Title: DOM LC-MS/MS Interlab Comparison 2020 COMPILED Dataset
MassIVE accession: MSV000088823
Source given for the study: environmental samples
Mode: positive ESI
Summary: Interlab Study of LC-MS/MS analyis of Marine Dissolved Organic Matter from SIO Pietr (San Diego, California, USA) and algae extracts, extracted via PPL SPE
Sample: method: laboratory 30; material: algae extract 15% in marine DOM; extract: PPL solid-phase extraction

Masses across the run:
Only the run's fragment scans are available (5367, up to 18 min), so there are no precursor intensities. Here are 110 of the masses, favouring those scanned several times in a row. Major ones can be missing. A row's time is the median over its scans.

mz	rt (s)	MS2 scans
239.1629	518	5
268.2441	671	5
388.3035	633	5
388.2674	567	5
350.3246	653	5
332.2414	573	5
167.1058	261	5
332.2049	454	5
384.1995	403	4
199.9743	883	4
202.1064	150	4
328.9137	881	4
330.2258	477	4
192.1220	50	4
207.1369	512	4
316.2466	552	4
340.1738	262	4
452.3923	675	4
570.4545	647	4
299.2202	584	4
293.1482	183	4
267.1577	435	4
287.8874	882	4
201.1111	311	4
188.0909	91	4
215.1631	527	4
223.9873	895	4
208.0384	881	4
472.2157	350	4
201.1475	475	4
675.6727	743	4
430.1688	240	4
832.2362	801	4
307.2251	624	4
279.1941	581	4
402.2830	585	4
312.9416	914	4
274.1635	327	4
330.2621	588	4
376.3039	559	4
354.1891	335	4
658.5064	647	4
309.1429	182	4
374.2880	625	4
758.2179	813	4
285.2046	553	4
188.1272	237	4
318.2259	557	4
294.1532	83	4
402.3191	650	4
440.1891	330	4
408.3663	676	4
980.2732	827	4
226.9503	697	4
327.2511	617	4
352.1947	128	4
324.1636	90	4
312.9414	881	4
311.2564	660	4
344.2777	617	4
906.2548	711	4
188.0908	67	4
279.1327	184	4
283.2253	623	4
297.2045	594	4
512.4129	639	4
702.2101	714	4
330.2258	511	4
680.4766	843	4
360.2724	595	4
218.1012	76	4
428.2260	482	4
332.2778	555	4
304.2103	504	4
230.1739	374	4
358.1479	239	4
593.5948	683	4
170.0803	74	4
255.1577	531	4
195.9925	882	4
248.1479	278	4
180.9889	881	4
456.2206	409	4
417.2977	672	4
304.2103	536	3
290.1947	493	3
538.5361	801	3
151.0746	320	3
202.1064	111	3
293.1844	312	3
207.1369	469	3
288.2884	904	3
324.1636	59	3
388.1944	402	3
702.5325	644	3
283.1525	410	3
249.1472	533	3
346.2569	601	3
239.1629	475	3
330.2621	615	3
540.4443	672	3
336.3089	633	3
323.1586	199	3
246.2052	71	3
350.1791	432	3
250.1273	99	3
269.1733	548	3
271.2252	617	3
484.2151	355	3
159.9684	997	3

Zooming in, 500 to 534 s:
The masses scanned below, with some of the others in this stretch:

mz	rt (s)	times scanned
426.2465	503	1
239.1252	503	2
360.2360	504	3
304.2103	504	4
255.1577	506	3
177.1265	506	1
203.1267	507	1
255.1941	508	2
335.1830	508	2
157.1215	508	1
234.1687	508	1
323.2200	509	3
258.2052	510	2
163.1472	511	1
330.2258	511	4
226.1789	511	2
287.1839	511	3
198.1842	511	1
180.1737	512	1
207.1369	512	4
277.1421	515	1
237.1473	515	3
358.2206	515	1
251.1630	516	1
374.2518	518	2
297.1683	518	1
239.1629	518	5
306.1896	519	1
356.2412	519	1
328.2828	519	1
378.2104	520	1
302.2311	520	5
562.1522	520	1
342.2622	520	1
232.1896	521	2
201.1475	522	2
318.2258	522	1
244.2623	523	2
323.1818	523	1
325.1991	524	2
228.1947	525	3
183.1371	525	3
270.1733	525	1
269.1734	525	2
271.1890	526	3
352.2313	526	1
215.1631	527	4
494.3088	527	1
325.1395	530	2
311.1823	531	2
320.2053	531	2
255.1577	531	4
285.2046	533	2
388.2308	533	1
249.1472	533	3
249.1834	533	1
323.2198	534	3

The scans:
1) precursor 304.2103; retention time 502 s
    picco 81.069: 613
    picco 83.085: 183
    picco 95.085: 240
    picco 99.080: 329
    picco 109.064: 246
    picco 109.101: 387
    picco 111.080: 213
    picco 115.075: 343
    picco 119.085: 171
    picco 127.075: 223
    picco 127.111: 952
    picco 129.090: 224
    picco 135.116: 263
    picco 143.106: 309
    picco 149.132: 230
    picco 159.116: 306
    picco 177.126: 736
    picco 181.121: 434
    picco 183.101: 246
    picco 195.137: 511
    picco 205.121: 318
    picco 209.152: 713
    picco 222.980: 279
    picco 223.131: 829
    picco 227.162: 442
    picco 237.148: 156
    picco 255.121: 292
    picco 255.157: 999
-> Tentative composition C15H30NO5+.
Assigned peaks: 81.069 C6H9+; 83.085 C6H11+; 95.085 C7H11+; 99.080 C6H11O+; 109.064 C7H9O+; 109.101 C8H13+; 111.080 C7H11O+; 115.075 C6H11O2+; 119.085 C9H11+; 127.075 C7H11O2+; 127.111 C8H15O+; 129.090 C7H13O2+; 135.116 C10H15+; 143.106 C8H15O2+; 149.132 C11H17+; 159.116 C12H15+; 177.126 C12H17O+; 195.137 C12H19O2+; 205.121 C13H17O2+; 209.152 C13H21O2+; 223.131 C13H19O3+; 227.162 C13H23O3+ (loss of C2H7NO2); 237.148 C14H21O3+; 255.157 C14H23O4+

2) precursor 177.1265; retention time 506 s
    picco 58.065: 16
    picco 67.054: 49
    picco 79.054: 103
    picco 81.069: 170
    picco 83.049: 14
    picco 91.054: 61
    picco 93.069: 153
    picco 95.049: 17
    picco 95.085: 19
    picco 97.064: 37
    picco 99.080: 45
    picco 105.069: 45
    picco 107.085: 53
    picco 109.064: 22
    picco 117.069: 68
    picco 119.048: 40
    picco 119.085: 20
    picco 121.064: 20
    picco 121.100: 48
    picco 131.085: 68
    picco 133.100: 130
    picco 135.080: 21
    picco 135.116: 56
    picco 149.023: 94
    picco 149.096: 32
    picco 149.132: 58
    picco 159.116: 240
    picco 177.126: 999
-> Ion formula C12H17O+; adduct and structure open.
Assigned peaks: 67.054 C5H7+; 79.054 C6H7+ (loss of C6H10O); 81.069 C6H9+ (loss of C6H8O); 83.049 C5H7O+ (loss of C7H10); 91.054 C7H7+ (loss of C5H10O); 93.069 C7H9+ (loss of C5H8O); 95.049 C6H7O+ (loss of C6H10); 95.085 C7H11+ (loss of C5H6O); 97.064 C6H9O+ (loss of C6H8); 99.080 C6H11O+ (loss of C6H6); 105.069 C8H9+ (loss of C4H8O); 107.085 C8H11+ (loss of C4H6O); 109.064 C7H9O+ (loss of C5H8); 117.069 C9H9+ (loss of C3H8O); 119.048 C8H7O+ (loss of C4H10); 119.085 C9H11+ (loss of C3H6O); 121.064 C8H9O+ (loss of C4H8); 121.100 C9H13+ (loss of C3H4O); 131.085 C10H11+ (loss of C2H6O); 133.100 C10H13+ (loss of C2H4O); 135.080 C9H11O+ (loss of C3H6); 135.116 C10H15+ (loss of C2H2O); 149.096 C10H13O+ (loss of C2H4); 149.132 C11H17+ (loss of CO); 159.116 C12H15+ (loss of H2O); 177.126 C12H17O+ (precursor)

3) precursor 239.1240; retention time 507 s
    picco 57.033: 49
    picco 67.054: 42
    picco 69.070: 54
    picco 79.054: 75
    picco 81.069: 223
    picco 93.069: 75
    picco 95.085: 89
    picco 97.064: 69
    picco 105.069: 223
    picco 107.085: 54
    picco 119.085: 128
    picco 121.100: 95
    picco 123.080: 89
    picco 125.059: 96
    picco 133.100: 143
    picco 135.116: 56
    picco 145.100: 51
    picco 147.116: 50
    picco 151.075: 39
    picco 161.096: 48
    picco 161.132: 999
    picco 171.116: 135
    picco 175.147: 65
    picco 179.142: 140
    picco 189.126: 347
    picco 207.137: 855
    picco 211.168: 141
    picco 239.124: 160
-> Tentative composition C11H20NaO4+.

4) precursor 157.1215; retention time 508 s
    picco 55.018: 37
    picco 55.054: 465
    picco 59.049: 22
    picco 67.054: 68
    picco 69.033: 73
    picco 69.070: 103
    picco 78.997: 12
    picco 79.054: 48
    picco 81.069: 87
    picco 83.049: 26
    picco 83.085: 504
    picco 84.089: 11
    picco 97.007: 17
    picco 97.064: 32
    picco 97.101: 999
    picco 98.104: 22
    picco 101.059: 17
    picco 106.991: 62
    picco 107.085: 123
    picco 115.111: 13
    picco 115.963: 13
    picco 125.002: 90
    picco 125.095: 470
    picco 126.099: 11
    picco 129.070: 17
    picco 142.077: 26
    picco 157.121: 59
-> Ion formula C9H17O2+; adduct and structure open.
Assigned peaks: 55.054 C4H7+; 67.054 C5H7+ (loss of C4H10O2); 69.033 C4H5O+ (loss of C5H12O); 69.070 C5H9+ (loss of C4H8O2); 79.054 C6H7+; 81.069 C6H9+ (loss of C3H8O2); 83.085 C6H11+ (loss of C3H6O2); 97.101 C7H13+ (loss of C2H4O2); 107.085 C8H11+; 125.095 C8H13O+ (loss of CH4O); 157.121 C9H17O2+ (precursor)

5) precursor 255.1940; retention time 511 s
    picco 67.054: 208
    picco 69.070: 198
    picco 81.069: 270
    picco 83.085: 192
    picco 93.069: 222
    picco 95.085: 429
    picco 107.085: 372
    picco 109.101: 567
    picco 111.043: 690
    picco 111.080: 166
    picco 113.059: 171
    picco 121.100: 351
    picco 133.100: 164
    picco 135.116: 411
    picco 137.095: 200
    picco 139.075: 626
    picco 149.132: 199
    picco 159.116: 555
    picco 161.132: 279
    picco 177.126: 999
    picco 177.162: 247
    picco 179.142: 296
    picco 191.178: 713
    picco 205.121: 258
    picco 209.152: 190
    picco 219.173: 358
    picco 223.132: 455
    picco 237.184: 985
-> Ion formula C15H27O3+; adduct and structure open.
Assigned peaks: 67.054 C5H7+; 69.070 C5H9+; 81.069 C6H9+; 83.085 C6H11+; 93.069 C7H9+; 95.085 C7H11+; 107.085 C8H11+; 109.101 C8H13+; 111.043 C6H7O2+; 111.080 C7H11O+; 113.059 C6H9O2+; 121.100 C9H13+; 133.100 C10H13+; 135.116 C10H15+; 137.095 C9H13O+; 139.075 C8H11O2+; 149.132 C11H17+; 159.116 C12H15+; 161.132 C12H17+; 177.126 C12H17O+; 177.162 C13H21+ (loss of C2H6O3); 179.142 C12H19O+ (loss of C3H8O2); 191.178 C14H23+ (loss of CH2O2 + H2O); 209.152 C13H21O2+ (loss of C2H6O); 219.173 C15H23O+ (loss of 2 H2O); 237.184 C15H25O2+ (loss of H2O)

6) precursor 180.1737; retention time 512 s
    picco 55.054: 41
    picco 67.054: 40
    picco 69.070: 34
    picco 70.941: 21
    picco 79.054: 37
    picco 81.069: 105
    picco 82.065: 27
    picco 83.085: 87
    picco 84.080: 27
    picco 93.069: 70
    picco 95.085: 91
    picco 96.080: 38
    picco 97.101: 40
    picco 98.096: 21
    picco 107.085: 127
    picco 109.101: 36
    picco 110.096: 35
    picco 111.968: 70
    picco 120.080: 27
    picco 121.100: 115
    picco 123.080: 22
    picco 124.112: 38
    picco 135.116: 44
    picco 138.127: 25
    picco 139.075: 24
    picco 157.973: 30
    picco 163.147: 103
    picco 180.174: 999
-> Ion formula C12H22N+; adduct and structure open. Possibly formed in the source.
Assigned peaks: 55.054 C4H7+; 67.054 C5H7+; 69.070 C5H9+; 79.054 C6H7+; 81.069 C6H9+ (loss of C6H13N); 82.065 C5H8N+ (loss of C7H14); 83.085 C6H11+ (loss of C6H11N); 84.080 C5H10N+ (loss of C7H12); 93.069 C7H9+ (loss of C5H13N); 95.085 C7H11+ (loss of C5H11N); 96.080 C6H10N+ (loss of C6H12); 97.101 C7H13+ (loss of C5H9N); 98.096 C6H12N+ (loss of C6H10); 107.085 C8H11+ (loss of C4H11N); 109.101 C8H13+ (loss of C4H9N); 110.096 C7H12N+ (loss of C5H10); 121.100 C9H13+ (loss of C3H9N); 124.112 C8H14N+ (loss of C4H8); 135.116 C10H15+ (loss of C2H7N); 138.127 C9H16N+ (loss of C3H6); 163.147 C12H19+ (loss of NH3); 180.174 C12H22N+ (precursor)

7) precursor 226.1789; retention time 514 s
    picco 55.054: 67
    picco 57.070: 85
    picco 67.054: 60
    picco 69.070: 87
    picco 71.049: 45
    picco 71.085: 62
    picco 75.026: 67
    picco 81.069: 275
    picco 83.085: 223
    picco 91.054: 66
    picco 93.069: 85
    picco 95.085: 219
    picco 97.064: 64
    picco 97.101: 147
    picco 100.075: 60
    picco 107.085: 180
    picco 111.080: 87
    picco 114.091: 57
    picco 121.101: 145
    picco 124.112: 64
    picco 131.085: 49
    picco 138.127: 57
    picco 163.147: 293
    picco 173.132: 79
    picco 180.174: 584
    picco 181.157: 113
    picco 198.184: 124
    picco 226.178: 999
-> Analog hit: FA 13:1;O2 | [M+H-H2O]+ | delta -0.9840 | +HN -O. 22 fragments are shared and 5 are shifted. That gives C13H24NO2+. Probably O replaced by NH (such as acid to amide); the site is not known. The link is tentative.
Assigned peaks: 55.054 C4H7+; 57.070 C4H9+; 67.054 C5H7+; 69.070 C5H9+; 71.049 C4H7O+; 71.085 C5H11+; 81.069 C6H9+; 83.085 C6H11+; 93.069 C7H9+; 95.085 C7H11+; 97.064 C6H9O+; 97.101 C7H13+; 100.075 C5H10NO+; 107.085 C8H11+; 111.080 C7H11O+; 114.091 C6H12NO+; 121.101 C9H13+; 124.112 C8H14N+; 138.127 C9H16N+ (loss of C4H8O2); 163.147 C12H19+ (loss of CH5NO2); 180.174 C12H22N+ (loss of CH2O2); 181.157 C12H21O+ (loss of CH3NO); 226.178 C13H24NO2+ (precursor)

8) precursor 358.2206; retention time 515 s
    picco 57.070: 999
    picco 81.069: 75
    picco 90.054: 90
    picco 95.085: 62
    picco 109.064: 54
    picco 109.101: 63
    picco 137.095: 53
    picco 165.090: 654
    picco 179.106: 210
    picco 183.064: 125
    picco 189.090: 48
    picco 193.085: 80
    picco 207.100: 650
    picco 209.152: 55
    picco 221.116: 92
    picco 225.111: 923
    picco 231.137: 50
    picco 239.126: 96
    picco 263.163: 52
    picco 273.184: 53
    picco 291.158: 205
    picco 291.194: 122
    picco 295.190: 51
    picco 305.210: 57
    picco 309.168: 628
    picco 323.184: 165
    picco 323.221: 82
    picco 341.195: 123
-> Likely formula C18H28O6 ([M+NH4]+, ion C18H32NO6+).
Assigned peaks: 57.070 C4H9+; 81.069 C6H9+; 95.085 C7H11+; 109.064 C7H9O+; 109.101 C8H13+; 137.095 C9H13O+; 165.090 C10H13O2+; 179.106 C11H15O2+; 183.064 C9H11O4+; 189.090 C12H13O2+; 193.085 C11H13O3+; 209.152 C13H21O2+; 225.111 C12H17O4+; 231.137 C15H19O2+; 239.126 C13H19O4+; 263.163 C16H23O3+; 291.158 C17H23O4+; 295.190 C17H27O4+ (loss of CH5NO2); 309.168 C17H25O5+; 323.184 C18H27O5+ (loss of H2O + NH3)

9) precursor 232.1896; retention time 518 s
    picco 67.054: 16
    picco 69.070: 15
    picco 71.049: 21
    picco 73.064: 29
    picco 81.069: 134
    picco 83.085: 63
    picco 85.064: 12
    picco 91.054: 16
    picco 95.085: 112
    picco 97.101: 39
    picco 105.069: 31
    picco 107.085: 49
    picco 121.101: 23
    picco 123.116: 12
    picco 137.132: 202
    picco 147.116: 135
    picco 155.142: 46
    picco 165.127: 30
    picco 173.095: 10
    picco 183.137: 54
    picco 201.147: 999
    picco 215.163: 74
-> Ion formula C12H26NO3+; adduct and structure open. Likely class: Fatty Acyls.
Assigned peaks: 81.069 C6H9+; 83.085 C6H11+; 95.085 C7H11+; 107.085 C8H11+; 137.132 C10H17+; 147.116 C11H15+; 155.142 C10H19O+ (loss of C2H7NO2); 183.137 C11H19O2+; 201.147 C11H21O3+ (loss of CH5N); 215.163 C12H23O3+ (loss of NH3)

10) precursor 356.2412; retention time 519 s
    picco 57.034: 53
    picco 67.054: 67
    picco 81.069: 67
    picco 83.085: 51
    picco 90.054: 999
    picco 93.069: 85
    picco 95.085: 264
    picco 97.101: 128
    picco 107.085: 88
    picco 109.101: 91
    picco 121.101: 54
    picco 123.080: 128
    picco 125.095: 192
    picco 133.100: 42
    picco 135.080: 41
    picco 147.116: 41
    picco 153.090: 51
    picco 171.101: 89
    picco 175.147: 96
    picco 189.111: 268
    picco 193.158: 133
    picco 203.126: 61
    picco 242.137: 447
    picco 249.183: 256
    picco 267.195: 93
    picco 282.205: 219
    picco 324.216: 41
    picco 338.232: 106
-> Likely formula C19H33NO5 ([M+H]+, ion C19H34NO5+). Likely class: Carboxylic acids and derivatives.
Assigned peaks: 57.034 C3H5O+; 67.054 C5H7+; 81.069 C6H9+; 83.085 C6H11+; 90.054 C3H8NO2+; 93.069 C7H9+; 95.085 C7H11+; 97.101 C7H13+; 107.085 C8H11+; 109.101 C8H13+; 121.101 C9H13+; 123.080 C8H11O+; 125.095 C8H13O+; 133.100 C10H13+; 135.080 C9H11O+; 147.116 C11H15+; 153.090 C9H13O2+; 171.101 C9H15O3+; 175.147 C13H19+; 189.111 C9H17O4+; 193.158 C13H21O+; 203.126 C10H19O4+; 242.137 C12H20NO4+; 249.183 C16H25O2+; 282.205 C16H28NO3+ (loss of C3H6O2); 324.216 C18H30NO4+ (loss of CH4O)

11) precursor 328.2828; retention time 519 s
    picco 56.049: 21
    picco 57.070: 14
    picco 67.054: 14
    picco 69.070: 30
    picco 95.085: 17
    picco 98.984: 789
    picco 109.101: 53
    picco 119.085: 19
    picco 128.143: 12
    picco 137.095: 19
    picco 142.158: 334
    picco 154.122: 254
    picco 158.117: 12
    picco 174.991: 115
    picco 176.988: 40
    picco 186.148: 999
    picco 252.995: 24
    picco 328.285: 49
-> Ion formula C19H38NO3+; adduct and structure open. A better scan would help confirm this.
Assigned peaks: 109.101 C8H13+; 142.158 C9H20N+; 154.122 C9H16NO+; 186.148 C10H20NO2+; 328.285 C19H38NO3+ (precursor)

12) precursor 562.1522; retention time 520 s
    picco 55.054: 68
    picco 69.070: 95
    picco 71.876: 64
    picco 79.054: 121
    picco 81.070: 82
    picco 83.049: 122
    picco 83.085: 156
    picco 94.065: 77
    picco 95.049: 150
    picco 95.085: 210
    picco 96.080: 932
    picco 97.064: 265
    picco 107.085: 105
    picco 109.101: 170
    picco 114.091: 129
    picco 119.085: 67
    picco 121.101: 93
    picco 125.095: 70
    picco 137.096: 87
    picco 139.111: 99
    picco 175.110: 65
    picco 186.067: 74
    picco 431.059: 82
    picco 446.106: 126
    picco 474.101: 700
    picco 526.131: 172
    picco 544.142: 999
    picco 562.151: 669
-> The ion is best explained as C26H28NO13+.
Assigned peaks: 55.054 C4H7+; 69.070 C5H9+; 79.054 C6H7+; 81.070 C6H9+; 83.049 C5H7O+; 83.085 C6H11+; 94.065 C6H8N+; 95.049 C6H7O+; 95.085 C7H11+; 96.080 C6H10N+; 97.064 C6H9O+; 107.085 C8H11+; 109.101 C8H13+; 114.091 C6H12NO+; 119.085 C9H11+; 121.101 C9H13+; 125.095 C8H13O+; 137.096 C9H13O+; 139.111 C9H15O+; 175.110 C12H15O+; 431.059 C20H15O11+; 446.106 C21H20NO10+; 474.101 C22H20NO11+ (loss of C4H8O2); 526.131 C26H24NO11+ (loss of 2 H2O); 544.142 C26H26NO12+ (loss of H2O); 562.151 C26H28NO13+ (precursor)

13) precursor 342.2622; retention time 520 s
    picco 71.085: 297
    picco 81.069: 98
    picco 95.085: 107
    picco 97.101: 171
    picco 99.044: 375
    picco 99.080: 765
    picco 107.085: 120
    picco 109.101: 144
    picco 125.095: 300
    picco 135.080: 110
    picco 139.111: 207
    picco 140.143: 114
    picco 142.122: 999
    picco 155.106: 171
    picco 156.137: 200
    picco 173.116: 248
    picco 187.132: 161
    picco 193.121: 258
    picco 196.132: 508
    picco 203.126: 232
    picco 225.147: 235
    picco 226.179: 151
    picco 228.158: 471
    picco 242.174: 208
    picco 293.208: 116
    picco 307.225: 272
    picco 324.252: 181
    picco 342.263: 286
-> Tentative composition C19H36NO4+.
Assigned peaks: 71.085 C5H11+; 81.069 C6H9+; 95.085 C7H11+; 97.101 C7H13+; 99.044 C5H7O2+; 99.080 C6H11O+; 107.085 C8H11+; 109.101 C8H13+; 125.095 C8H13O+; 135.080 C9H11O+; 139.111 C9H15O+; 140.143 C9H18N+; 142.122 C8H16NO+; 155.106 C9H15O2+; 156.137 C9H18NO+; 173.116 C9H17O3+; 187.132 C10H19O3+; 196.132 C11H18NO2+; 203.126 C10H19O4+; 225.147 C13H21O3+; 226.179 C13H24NO2+; 228.158 C12H22NO3+; 242.174 C13H24NO3+; 307.225 C19H31O3+ (loss of H2O + NH3); 324.252 C19H34NO3+ (loss of H2O); 342.263 C19H36NO4+ (precursor)

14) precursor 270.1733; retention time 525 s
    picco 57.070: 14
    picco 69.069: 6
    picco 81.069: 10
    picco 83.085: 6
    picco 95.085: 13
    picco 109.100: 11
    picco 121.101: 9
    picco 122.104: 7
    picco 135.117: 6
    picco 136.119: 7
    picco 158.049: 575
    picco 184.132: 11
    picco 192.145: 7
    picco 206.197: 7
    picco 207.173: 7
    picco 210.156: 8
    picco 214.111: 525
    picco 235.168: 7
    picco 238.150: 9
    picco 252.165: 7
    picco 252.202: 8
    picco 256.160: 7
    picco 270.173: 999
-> Likely formula C12H23N5S ([M+H]+, ion C12H24N5S+). Likely class: Triazines.
Chance of each structure for C12H23N5S [M+H]+: CSc1nc(NC(C)(C)C)nc(NC(C)(C)C)n1, p=0.45; other, p=0.55
Assigned peaks: 214.111 C8H16N5S+ (loss of C4H8); 270.173 C12H24N5S+ (precursor)

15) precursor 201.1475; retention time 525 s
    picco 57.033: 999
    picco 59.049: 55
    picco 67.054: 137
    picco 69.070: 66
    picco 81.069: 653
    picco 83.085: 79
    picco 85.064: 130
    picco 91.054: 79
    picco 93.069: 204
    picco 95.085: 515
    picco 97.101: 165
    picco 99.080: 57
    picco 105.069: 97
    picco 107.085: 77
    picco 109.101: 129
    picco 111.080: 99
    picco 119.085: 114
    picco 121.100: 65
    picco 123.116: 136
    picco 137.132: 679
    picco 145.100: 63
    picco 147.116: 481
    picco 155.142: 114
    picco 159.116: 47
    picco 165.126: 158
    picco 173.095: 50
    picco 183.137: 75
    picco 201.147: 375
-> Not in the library, but it fragments like FA 12:2;O2 offset by -27.9949 = -CO. 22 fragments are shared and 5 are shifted. That gives C11H20O3 ([M+H]+). The formula is firmer than the structure.
Assigned peaks: 57.033 C3H5O+; 67.054 C5H7+; 69.070 C5H9+; 81.069 C6H9+; 83.085 C6H11+; 85.064 C5H9O+; 91.054 C7H7+; 93.069 C7H9+; 95.085 C7H11+; 99.080 C6H11O+; 105.069 C8H9+; 107.085 C8H11+; 109.101 C8H13+ (loss of C3H8O3); 119.085 C9H11+; 121.100 C9H13+; 123.116 C9H15+ (loss of C2H6O3); 137.132 C10H17+ (loss of CH2O2 + H2O); 147.116 C11H15+ (loss of 3 H2O); 155.142 C10H19O+ (loss of CH2O2); 165.126 C11H17O+ (loss of 2 H2O); 183.137 C11H19O2+ (loss of H2O); 201.147 C11H21O3+ (precursor)

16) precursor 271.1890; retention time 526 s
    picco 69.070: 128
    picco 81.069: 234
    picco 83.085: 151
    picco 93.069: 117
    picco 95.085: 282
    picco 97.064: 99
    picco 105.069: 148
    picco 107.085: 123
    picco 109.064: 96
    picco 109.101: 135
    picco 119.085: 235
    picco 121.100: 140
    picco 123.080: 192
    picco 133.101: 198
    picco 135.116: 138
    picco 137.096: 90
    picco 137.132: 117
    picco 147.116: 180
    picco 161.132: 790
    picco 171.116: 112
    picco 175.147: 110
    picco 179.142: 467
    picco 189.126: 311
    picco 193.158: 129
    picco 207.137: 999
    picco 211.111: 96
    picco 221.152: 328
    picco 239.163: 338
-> Likely formula C15H26O4 ([M+H]+, ion C15H27O4+).
Assigned peaks: 69.070 C5H9+; 81.069 C6H9+; 83.085 C6H11+; 93.069 C7H9+; 95.085 C7H11+; 97.064 C6H9O+; 105.069 C8H9+; 107.085 C8H11+; 109.064 C7H9O+; 109.101 C8H13+; 119.085 C9H11+; 121.100 C9H13+; 123.080 C8H11O+; 133.101 C10H13+; 135.116 C10H15+; 137.096 C9H13O+; 137.132 C10H17+; 147.116 C11H15+; 161.132 C12H17+; 171.116 C13H15+; 175.147 C13H19+; 179.142 C12H19O+ (loss of C3H8O3); 189.126 C13H17O+; 193.158 C13H21O+ (loss of C2H6O3); 207.137 C13H19O2+; 221.152 C14H21O2+; 239.163 C14H23O3+ (loss of CH4O)

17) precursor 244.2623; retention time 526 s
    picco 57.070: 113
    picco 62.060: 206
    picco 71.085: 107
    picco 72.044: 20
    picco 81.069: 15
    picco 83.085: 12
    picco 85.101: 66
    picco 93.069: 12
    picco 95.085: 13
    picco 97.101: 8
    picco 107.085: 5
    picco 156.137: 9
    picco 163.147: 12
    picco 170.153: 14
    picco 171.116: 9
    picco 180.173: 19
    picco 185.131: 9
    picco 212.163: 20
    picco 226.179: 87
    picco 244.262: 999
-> Likely formula C15H33NO ([M+H]+, ion C15H34NO+).
Chance of each structure for C15H33NO [M+H]+: 2-(tridecan-2-ylamino)ethanol, CCCCCCCCCCCC(C)NCCO, p=0.15; other, p=0.85
Assigned peaks: 57.070 C4H9+; 62.060 C2H8NO+; 71.085 C5H11+; 81.069 C6H9+; 83.085 C6H11+; 85.101 C6H13+; 95.085 C7H11+; 244.262 C15H34NO+ (precursor)

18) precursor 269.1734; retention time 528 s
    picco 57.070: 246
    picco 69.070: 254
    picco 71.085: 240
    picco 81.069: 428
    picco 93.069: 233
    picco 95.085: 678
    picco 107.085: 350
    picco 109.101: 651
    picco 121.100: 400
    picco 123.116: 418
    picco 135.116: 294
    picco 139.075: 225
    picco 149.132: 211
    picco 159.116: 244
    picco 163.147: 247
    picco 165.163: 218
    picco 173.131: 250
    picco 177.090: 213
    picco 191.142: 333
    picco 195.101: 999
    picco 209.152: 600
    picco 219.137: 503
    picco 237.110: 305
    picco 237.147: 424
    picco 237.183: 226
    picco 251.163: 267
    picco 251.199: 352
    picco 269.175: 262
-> Ion formula C15H25O4+; adduct and structure open.
Assigned peaks: 57.070 C4H9+; 69.070 C5H9+; 71.085 C5H11+; 81.069 C6H9+; 93.069 C7H9+; 95.085 C7H11+; 107.085 C8H11+; 109.101 C8H13+; 121.100 C9H13+; 123.116 C9H15+; 135.116 C10H15+; 139.075 C8H11O2+; 149.132 C11H17+; 159.116 C12H15+; 163.147 C12H19+; 165.163 C12H21+; 173.131 C13H17+; 191.142 C13H19O+ (loss of C2H6O3); 195.101 C11H15O3+ (loss of C4H10O); 209.152 C13H21O2+ (loss of C2H4O2); 219.137 C14H19O2+; 237.147 C14H21O3+ (loss of CH4O); 251.163 C15H23O3+ (loss of H2O); 269.175 C15H25O4+ (precursor)

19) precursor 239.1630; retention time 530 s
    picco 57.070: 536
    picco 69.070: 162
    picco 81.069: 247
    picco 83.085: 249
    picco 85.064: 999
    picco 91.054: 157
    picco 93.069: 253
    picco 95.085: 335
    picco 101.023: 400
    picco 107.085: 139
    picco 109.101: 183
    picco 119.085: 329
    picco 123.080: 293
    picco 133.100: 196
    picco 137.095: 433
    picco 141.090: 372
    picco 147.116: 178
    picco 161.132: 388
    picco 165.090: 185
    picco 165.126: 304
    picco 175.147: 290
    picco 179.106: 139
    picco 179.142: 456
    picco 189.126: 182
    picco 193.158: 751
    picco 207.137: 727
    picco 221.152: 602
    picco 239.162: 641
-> Ion formula C14H23O3+; adduct and structure open.
Assigned peaks: 57.070 C4H9+; 69.070 C5H9+; 81.069 C6H9+; 83.085 C6H11+; 85.064 C5H9O+; 91.054 C7H7+; 93.069 C7H9+; 95.085 C7H11+; 101.023 C4H5O3+; 107.085 C8H11+; 109.101 C8H13+; 119.085 C9H11+; 123.080 C8H11O+; 133.100 C10H13+; 137.095 C9H13O+; 141.090 C8H13O2+ (loss of C6H10O); 147.116 C11H15+ (loss of C3H8O3); 161.132 C12H17+ (loss of C2H6O3); 165.090 C10H13O2+ (loss of C4H10O); 165.126 C11H17O+ (loss of C3H6O2); 175.147 C13H19+ (loss of CH2O2 + H2O); 179.106 C11H15O2+ (loss of C3H8O); 179.142 C12H19O+ (loss of C2H4O2); 189.126 C13H17O+; 193.158 C13H21O+ (loss of CH2O2); 207.137 C13H19O2+ (loss of CH4O); 221.152 C14H21O2+ (loss of H2O); 239.162 C14H23O3+ (precursor)

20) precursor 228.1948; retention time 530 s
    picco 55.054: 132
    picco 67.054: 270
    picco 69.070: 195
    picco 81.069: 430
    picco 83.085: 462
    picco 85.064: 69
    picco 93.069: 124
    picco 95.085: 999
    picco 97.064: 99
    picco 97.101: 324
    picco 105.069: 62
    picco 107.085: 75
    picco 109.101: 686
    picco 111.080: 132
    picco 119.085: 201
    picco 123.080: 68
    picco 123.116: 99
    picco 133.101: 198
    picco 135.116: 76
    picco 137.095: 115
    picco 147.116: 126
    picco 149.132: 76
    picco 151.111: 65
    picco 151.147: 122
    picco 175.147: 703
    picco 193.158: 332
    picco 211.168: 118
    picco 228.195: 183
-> Ion formula C13H26NO2+; adduct and structure open. Likely class: Fatty Acyls.
Assigned peaks: 55.054 C4H7+; 67.054 C5H7+; 69.070 C5H9+; 81.069 C6H9+; 83.085 C6H11+; 85.064 C5H9O+; 93.069 C7H9+; 95.085 C7H11+; 97.064 C6H9O+; 97.101 C7H13+; 105.069 C8H9+; 107.085 C8H11+; 109.101 C8H13+; 111.080 C7H11O+; 119.085 C9H11+; 123.080 C8H11O+; 123.116 C9H15+; 133.101 C10H13+; 135.116 C10H15+; 147.116 C11H15+; 149.132 C11H17+; 151.111 C10H15O+; 151.147 C11H19+ (loss of C2H7NO2); 175.147 C13H19+ (loss of 2 H2O + NH3); 193.158 C13H21O+ (loss of H2O + NH3); 211.168 C13H23O2+ (loss of NH3); 228.195 C13H26NO2+ (precursor)

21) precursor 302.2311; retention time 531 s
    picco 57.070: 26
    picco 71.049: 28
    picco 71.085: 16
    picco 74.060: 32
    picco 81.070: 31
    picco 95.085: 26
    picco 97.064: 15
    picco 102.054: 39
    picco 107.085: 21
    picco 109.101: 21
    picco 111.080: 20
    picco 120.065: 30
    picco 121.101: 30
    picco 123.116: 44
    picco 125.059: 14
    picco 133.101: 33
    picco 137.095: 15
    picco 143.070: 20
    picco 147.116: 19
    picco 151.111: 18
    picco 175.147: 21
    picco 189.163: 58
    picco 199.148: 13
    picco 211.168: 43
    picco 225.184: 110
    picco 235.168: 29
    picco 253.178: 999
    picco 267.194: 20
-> Ion formula C16H32NO4+; adduct and structure open.
Assigned peaks: 123.116 C9H15+; 189.163 C14H21+; 211.168 C13H23O2+ (loss of C3H9NO2); 225.184 C14H25O2+ (loss of C2H7NO2); 253.178 C15H25O3+

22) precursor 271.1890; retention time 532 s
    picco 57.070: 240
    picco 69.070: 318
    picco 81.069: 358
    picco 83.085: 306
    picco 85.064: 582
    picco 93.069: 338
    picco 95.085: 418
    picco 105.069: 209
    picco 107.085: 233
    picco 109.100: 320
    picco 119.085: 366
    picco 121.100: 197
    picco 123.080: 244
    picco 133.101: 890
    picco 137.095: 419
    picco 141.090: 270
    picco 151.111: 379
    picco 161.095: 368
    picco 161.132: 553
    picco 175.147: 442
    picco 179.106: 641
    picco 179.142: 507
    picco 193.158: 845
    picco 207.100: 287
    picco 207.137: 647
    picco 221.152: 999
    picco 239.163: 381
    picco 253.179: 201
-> Likely formula C15H26O4 ([M+H]+, ion C15H27O4+).
Assigned peaks: 57.070 C4H9+; 69.070 C5H9+; 81.069 C6H9+; 83.085 C6H11+; 85.064 C5H9O+; 93.069 C7H9+; 95.085 C7H11+; 105.069 C8H9+; 107.085 C8H11+; 109.100 C8H13+; 119.085 C9H11+; 121.100 C9H13+; 123.080 C8H11O+; 133.101 C10H13+; 137.095 C9H13O+; 141.090 C8H13O2+; 151.111 C10H15O+; 161.132 C12H17+; 175.147 C13H19+; 179.142 C12H19O+ (loss of C3H8O3); 193.158 C13H21O+ (loss of C2H6O3); 207.137 C13H19O2+; 221.152 C14H21O2+; 239.163 C14H23O3+ (loss of CH4O); 253.179 C15H25O3+ (loss of H2O)

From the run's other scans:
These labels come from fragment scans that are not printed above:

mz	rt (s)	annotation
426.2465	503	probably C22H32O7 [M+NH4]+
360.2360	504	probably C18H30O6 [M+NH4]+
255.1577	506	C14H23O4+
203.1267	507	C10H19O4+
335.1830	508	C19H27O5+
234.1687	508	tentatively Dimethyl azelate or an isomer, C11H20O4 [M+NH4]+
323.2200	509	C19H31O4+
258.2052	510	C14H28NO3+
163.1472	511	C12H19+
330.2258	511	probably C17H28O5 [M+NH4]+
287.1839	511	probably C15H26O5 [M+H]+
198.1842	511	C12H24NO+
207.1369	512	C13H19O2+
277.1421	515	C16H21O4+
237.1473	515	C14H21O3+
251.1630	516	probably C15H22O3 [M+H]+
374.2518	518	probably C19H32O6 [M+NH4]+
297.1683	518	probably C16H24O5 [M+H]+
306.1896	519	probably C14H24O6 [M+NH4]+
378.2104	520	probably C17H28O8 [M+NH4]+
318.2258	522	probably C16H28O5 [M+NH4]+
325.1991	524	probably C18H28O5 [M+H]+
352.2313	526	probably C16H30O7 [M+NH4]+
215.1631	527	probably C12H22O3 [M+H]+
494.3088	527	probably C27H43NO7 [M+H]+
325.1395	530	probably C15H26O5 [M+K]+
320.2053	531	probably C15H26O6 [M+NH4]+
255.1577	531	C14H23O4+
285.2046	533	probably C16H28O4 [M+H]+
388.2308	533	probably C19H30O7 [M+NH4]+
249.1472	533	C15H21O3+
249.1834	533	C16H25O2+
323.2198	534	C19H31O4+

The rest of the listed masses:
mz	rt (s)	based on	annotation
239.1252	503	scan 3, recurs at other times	tentatively C11H20NaO4+ (perhaps background, or a peak's tail)
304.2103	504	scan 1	tentatively C15H30NO5+
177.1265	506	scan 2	C12H17O+
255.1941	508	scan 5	C15H27O3+
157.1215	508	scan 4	C9H17O2+
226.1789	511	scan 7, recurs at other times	C13H24NO2+ (perhaps background, or a peak's tail)
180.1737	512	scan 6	C12H22N+
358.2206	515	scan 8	probably C18H28O6 [M+NH4]+
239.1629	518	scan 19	C14H23O3+
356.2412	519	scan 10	probably C19H33NO5 [M+H]+
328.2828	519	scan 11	probably C19H38NO3+
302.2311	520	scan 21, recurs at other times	C16H32NO4+ (perhaps background, or a peak's tail)
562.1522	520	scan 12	C26H28NO13+
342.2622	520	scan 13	tentatively C19H36NO4+
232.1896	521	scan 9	C12H26NO3+
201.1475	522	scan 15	probably C11H20O3 [M+H]+
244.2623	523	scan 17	probably C15H33NO [M+H]+
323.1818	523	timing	probably [M+Na]+ of the molecule that gives 318.2258 (C16H28O5)
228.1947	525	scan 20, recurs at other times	C13H26NO2+ (perhaps background, or a peak's tail)
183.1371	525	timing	probably [M+H-H2O]+ of the molecule that gives 201.1475 (C11H20O3)
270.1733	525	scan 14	probably C12H23N5S [M+H]+
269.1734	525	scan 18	C15H25O4+
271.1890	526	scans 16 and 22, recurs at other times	probably C15H26O4 [M+H]+ (perhaps background, or a peak's tail)
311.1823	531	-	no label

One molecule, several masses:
- At 522 s, 2 masses probably come from one molecule, C11H20O3: 201.1475 [M+H]+ and 183.1371 [M+H-H2O]+.
- At 522 s, 2 masses probably come from one molecule, C16H28O5: 318.2258 [M+NH4]+ and 323.1818 [M+Na]+.